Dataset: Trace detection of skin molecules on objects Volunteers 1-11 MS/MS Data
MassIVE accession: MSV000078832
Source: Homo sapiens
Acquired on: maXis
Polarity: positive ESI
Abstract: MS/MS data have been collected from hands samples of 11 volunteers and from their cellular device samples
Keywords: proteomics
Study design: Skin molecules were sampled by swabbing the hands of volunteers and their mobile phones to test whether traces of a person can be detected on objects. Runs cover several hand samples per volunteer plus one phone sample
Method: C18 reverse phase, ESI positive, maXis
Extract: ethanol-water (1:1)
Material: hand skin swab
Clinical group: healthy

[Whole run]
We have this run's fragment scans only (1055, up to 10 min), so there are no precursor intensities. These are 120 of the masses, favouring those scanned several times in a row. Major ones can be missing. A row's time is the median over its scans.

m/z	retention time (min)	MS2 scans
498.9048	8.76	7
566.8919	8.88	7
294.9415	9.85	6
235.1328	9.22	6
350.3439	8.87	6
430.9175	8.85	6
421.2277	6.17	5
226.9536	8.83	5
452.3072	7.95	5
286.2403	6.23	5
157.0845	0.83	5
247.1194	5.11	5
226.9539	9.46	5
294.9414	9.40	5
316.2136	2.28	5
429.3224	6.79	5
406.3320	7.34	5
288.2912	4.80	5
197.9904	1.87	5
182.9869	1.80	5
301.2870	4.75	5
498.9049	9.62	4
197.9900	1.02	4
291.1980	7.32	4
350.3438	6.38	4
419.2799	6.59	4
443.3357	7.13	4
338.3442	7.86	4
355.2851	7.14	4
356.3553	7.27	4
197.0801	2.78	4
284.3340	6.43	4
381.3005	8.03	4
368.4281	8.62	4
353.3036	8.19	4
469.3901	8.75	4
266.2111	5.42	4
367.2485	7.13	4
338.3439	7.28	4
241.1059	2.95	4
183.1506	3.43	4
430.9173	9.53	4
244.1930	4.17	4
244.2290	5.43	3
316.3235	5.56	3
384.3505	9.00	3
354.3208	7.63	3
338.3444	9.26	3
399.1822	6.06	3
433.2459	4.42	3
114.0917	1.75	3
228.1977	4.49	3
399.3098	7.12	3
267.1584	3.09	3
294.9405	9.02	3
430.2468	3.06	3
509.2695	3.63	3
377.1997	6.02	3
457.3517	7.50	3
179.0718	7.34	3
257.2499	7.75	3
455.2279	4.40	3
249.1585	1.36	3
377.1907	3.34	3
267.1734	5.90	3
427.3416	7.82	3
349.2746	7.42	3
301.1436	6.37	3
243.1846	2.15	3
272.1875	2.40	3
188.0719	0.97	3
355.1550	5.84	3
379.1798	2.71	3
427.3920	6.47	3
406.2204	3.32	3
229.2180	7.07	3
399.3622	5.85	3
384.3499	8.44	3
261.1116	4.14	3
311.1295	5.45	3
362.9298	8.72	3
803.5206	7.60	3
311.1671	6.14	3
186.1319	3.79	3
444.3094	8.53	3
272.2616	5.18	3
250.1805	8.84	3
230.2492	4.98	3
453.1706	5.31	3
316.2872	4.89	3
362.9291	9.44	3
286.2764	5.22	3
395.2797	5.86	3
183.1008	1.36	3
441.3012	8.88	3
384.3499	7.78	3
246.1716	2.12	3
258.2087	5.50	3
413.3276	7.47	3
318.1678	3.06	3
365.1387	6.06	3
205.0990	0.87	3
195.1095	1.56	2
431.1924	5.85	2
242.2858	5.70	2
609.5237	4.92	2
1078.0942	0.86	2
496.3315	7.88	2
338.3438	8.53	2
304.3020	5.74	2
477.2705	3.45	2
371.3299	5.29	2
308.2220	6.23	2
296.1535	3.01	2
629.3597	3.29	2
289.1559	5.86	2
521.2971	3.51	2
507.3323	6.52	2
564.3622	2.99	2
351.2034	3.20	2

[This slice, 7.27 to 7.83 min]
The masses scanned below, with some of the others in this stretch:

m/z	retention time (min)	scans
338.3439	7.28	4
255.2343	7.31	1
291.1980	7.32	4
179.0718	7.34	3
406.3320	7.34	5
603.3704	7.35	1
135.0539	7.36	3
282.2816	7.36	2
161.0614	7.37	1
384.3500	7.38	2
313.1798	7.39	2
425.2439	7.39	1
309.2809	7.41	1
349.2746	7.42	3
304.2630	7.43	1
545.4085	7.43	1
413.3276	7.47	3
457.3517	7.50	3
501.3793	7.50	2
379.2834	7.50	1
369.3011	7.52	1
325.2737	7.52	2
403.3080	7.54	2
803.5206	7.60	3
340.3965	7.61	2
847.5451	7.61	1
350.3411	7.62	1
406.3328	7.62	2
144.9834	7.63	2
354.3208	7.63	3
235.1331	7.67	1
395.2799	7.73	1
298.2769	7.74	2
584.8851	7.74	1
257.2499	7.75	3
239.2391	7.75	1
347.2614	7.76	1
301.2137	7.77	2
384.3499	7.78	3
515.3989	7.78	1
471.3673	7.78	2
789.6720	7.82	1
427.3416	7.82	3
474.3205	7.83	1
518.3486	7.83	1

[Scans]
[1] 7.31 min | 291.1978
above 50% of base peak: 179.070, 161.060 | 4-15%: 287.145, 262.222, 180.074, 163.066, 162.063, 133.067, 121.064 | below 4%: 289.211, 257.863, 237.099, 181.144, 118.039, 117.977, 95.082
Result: Putatively Octinoxate (C18H26O3, [M+H]+): CCCCC(CC)COC(=O)C=Cc1ccc(OC)cc1.
Fragment ions:
- 161.060 C10H9O2+ (piece *C(=O)C=Cc1ccc(OC)cc1)
- 179.070 C10H11O3+ (piece *OC(=O)C=Cc1ccc(OC)cc1)

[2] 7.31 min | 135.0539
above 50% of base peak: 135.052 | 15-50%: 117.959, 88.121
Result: Best ion formula, uncertain: C5H8N2NaO+. Another ion of the same compound would help confirm this.

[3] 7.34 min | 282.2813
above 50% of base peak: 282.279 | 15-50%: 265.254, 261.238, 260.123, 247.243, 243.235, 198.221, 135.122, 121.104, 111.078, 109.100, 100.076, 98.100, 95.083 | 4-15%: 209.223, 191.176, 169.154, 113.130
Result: Best ion formula, uncertain: C18H36NO+. Some main peaks are unassigned, so the spectrum may be mixed.

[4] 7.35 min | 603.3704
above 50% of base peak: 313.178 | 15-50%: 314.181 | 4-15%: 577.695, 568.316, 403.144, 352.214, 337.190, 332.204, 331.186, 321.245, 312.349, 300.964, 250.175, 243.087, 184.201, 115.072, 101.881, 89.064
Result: Appears at about the same time as scan 1, and the two masses fit one molecule, C18H26O3, as [M+H]+ there and [2M+Na]+ here. So this ion is probably C36H52NaO6+.
Fragment ions:
- 243.087 C11H15O6+
- 331.186 C18H28NaO4+

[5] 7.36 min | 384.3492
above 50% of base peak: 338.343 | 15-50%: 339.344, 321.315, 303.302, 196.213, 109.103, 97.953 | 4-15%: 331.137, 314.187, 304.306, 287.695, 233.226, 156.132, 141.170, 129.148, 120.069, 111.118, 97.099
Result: Best ion formula, uncertain: C23H46NO3+. Some main peaks are unassigned, so the spectrum may be mixed.

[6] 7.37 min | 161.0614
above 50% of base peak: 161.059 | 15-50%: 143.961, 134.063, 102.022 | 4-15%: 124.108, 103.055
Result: Best ion formula, uncertain: C10H9O2+. A better scan would help confirm this.

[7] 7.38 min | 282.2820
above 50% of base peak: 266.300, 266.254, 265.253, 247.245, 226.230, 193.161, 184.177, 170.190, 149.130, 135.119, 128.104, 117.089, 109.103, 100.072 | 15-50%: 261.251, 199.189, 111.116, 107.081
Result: Best ion formula, uncertain: C18H36NO+.

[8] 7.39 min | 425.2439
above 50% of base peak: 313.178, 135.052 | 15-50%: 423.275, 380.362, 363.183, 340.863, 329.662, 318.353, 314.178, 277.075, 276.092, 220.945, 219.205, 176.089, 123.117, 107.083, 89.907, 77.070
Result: Formula: undetermined. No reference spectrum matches.

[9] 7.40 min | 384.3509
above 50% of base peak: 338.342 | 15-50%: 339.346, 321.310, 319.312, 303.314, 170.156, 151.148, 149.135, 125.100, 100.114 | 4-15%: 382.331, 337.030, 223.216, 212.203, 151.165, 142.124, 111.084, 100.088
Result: Ion formula C23H46NO3+; adduct and structure open.

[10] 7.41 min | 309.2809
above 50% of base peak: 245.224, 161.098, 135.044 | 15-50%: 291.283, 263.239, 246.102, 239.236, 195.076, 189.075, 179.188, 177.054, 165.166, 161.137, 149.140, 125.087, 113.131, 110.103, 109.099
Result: Best ion formula, uncertain: C20H37O2+. Some main peaks are unassigned, so the spectrum may be mixed.

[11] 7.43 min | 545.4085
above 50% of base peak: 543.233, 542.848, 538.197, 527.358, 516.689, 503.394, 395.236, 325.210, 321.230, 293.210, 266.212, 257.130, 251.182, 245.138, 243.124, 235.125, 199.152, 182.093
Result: Best ion formula, uncertain: C28H58NaO8+. Another ion of the same compound would help confirm this.

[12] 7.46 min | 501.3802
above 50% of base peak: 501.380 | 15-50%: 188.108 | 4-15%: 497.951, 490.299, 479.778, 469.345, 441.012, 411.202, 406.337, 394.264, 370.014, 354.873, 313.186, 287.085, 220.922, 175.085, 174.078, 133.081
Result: Best ion formula, uncertain: C26H54NaO7+. Another ion of the same compound would help confirm this.

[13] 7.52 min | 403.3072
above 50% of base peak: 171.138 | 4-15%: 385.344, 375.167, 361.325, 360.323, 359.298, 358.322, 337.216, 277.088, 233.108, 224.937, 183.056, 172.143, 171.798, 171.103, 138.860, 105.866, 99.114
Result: [M+H]+ of C22H42O6; a weak lead is Triethylene glycol bis(2-ethylhexanoate), CCCCC(CC)C(=O)OCCOCCOCCOC(=O)C(CC)CCCC or something close to it.
Chance of each structure for C22H42O6 [M+H]+:
- Triethylene glycol bis(2-ethylhexanoate), CCCCC(CC)C(=O)OCCOCCOCCOC(=O)C(CC)CCCC, p=0.13
- not listed, p=0.87
Fragment ions:
- 171.103 C9H15O3+
- 171.138 C10H19O2+

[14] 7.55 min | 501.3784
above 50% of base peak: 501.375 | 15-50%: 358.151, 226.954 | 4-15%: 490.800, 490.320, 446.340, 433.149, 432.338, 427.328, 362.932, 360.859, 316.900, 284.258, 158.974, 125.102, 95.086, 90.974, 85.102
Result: Best ion formula, uncertain: C26H54NaO7+. Another ion of the same compound would help confirm this.

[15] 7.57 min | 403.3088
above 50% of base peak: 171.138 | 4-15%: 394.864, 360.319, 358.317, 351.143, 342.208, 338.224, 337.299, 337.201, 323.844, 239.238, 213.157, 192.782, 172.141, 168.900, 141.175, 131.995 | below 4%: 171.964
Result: Best ion formula, uncertain: C22H43O6+.
Chance of each structure for C22H42O6 [M+H]+:
- Triethylene glycol bis(2-ethylhexanoate), CCCCC(CC)C(=O)OCCOCCOCCOC(=O)C(CC)CCCC, p=0.17
- not listed, p=0.83
Fragment ions:
- 171.138 C10H19O2+
- 239.238 C16H31O+

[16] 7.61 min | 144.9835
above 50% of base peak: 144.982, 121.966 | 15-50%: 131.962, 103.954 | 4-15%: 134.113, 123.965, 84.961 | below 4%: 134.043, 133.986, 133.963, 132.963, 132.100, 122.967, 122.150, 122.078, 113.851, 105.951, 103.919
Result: Reads as inorganic or metal-containing ion. A better scan would help confirm this.

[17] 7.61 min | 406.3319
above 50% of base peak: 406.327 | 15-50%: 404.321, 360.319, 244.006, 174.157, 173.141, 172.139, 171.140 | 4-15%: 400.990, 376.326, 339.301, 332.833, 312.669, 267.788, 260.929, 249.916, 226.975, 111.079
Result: Ion formula C23H45NNaO3+; adduct and structure open. Another ion of the same compound would help confirm this. Some main peaks are unassigned, so the spectrum may be mixed.

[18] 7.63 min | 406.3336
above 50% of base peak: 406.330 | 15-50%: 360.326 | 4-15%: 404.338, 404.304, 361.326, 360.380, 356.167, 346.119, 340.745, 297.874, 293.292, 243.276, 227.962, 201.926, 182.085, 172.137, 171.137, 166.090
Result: Ion formula C23H45NNaO3+; adduct and structure open. Another ion of the same compound would help confirm this.

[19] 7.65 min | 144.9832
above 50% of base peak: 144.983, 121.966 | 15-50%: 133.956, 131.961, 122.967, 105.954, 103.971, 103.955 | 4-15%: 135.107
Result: Reads as inorganic or metal-containing ion.

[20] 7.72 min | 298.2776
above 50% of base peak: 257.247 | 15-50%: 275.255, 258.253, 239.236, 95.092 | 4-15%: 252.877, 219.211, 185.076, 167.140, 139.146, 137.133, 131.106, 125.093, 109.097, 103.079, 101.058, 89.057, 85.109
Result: Best ion formula, uncertain: C18H36NO2+.
Fragment ions:
- 131.106 C7H15O2+
- 137.133 C10H17+
- 219.211 C16H27+
- 239.236 C16H31O+ (C2H5NO lost)
- 257.247 C16H33O2+ (C2H3N lost)

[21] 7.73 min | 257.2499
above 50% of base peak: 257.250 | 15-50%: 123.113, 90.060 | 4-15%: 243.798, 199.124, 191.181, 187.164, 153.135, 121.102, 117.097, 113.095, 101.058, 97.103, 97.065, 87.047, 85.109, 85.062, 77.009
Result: Formula: undetermined. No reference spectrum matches.

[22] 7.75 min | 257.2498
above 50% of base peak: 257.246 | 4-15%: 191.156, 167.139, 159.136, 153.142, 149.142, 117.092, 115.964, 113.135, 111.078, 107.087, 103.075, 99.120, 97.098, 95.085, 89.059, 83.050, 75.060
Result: Best ion formula, uncertain: C16H33O2+.

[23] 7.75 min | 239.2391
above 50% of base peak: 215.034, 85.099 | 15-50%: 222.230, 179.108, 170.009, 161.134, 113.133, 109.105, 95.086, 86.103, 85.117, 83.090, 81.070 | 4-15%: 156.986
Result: Ion formula C16H31O+; adduct and structure open. A better scan would help confirm this. Some main peaks are unassigned, so the spectrum may be mixed.

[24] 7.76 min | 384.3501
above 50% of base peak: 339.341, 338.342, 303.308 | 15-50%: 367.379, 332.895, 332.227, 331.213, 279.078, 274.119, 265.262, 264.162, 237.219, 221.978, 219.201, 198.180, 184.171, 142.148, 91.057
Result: Ion formula C23H46NO3+; adduct and structure open. Some main peaks are unassigned, so the spectrum may be mixed.

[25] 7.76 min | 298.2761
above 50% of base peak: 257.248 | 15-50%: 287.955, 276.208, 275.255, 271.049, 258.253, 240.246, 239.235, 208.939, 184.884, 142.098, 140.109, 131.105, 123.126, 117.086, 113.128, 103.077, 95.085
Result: Ion formula C18H36NO2+; adduct and structure open. Some main peaks are unassigned, so the spectrum may be mixed.

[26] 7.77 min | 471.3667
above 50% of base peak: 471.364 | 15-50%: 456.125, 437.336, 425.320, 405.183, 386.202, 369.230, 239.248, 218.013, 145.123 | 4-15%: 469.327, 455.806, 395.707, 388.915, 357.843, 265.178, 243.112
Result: Precursor loses C2H6O to 425.320. Formula: undetermined. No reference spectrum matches.

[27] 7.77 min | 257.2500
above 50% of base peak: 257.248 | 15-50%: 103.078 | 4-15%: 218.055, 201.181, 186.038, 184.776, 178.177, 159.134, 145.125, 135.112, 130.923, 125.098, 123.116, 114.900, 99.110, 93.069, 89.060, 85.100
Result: Likely formula C16H32O2 ([M+H]+, ion C16H33O2+).

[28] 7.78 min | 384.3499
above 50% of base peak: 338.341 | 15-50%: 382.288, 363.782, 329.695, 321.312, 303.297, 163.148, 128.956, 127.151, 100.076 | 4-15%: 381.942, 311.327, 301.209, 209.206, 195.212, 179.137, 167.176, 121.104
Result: Ion formula C23H46NO3+; adduct and structure open. Some main peaks are unassigned, so the spectrum may be mixed.

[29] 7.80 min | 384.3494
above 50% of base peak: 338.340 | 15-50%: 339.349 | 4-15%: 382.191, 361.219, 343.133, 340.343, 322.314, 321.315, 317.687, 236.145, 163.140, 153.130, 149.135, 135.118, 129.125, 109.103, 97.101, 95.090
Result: Likely formula C23H45NO3 ([M+H]+, ion C23H46NO3+).
Chance of each structure for C23H45NO3 [M+H]+:
- 5-(octadecylamino)-5-oxopentanoic acid, CCCCCCCCCCCCCCCCCCNC(=O)CCCC(=O)O, p=0.15
- not listed, p=0.85
Fragment ions:
- 97.101 C7H13+
- 135.118 C10H15+
- 321.315 C22H41O+ (CH5NO2 lost)
- 338.340 C22H44NO+ (CH2O2 lost)

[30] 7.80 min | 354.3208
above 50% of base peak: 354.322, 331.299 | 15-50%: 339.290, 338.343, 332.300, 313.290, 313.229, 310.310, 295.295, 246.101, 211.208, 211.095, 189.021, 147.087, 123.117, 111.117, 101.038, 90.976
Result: Formula: undetermined. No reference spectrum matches.

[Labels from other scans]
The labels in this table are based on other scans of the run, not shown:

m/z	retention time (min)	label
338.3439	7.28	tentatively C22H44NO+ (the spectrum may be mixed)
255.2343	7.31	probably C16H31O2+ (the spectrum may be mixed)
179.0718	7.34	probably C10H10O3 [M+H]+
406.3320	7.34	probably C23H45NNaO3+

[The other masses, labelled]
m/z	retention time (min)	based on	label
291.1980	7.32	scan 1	putatively Octinoxate, C18H26O3 [M+H]+, usually a lab contaminant
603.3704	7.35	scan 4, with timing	probably [2M+Na]+ of the molecule that gives 291.1980 (putatively Octinoxate), usually a lab contaminant
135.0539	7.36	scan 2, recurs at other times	tentatively C5H8N2NaO+ (perhaps background, or a peak's tail)
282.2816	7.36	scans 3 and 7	tentatively C18H36NO+ (the spectrum may be mixed)
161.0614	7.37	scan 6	tentatively C10H9O2+
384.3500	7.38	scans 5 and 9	tentatively C23H46NO3+ (the spectrum may be mixed)
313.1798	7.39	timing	probably [M+Na]+ of the molecule that gives 291.1980 (putatively Octinoxate), usually a lab contaminant
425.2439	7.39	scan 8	unknown
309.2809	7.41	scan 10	tentatively C20H37O2+ (the spectrum may be mixed)
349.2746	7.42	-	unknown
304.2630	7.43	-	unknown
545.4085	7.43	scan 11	tentatively C28H58NaO8+, in a PEG-type series, so probably a contaminant
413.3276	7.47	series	likely an ethoxylated polymer, in a series with steps of C2H4O
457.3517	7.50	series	likely an ethoxylated polymer, in a series with steps of C2H4O
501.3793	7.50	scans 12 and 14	tentatively C26H54NaO7+, in a PEG-type series, so probably a contaminant
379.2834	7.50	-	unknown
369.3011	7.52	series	likely an ethoxylated polymer, in a series with steps of C2H4O
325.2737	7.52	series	likely an ethoxylated polymer, in a series with steps of C2H4O
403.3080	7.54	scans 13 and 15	tentatively Triethylene glycol bis(2-ethylhexanoate) or an isomer, C22H42O6 [M+H]+, usually a lab contaminant
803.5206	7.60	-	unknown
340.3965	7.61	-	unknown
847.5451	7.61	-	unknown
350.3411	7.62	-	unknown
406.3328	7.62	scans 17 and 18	probably C23H45NNaO3+ (the spectrum may be mixed)
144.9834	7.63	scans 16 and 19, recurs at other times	probably an inorganic or metal-containing ion (perhaps background, or a peak's tail)
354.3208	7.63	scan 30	unknown
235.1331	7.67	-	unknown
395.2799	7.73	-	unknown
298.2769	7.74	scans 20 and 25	tentatively C18H36NO2+
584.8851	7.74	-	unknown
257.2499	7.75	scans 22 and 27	probably C16H32O2 [M+H]+
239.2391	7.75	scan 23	probably C16H31O+ (the spectrum may be mixed)
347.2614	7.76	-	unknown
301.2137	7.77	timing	probably [M+2Na-H]+ of the molecule that gives 257.2499 (C16H32O2)
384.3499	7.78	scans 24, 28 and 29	probably C23H45NO3 [M+H]+
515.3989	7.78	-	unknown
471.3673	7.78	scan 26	unknown
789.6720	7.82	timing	probably [2M+Na]+ of the molecule that gives 384.3499 (C23H45NO3)
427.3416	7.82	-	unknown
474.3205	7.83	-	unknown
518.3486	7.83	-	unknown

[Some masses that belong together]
- At 7.32 min, 3 masses probably come from one molecule, putatively Octinoxate (C18H26O3), usually a lab contaminant: 291.1980 [M+H]+, 313.1798 [M+Na]+ and 603.3704 [2M+Na]+.
- At 7.75 min, 2 masses probably come from one molecule, C16H32O2: 257.2499 [M+H]+ and 301.2137 [M+2Na-H]+.
- At 7.78 min, 2 masses probably come from one molecule, C23H45NO3: 384.3499 [M+H]+ and 789.6720 [2M+Na]+.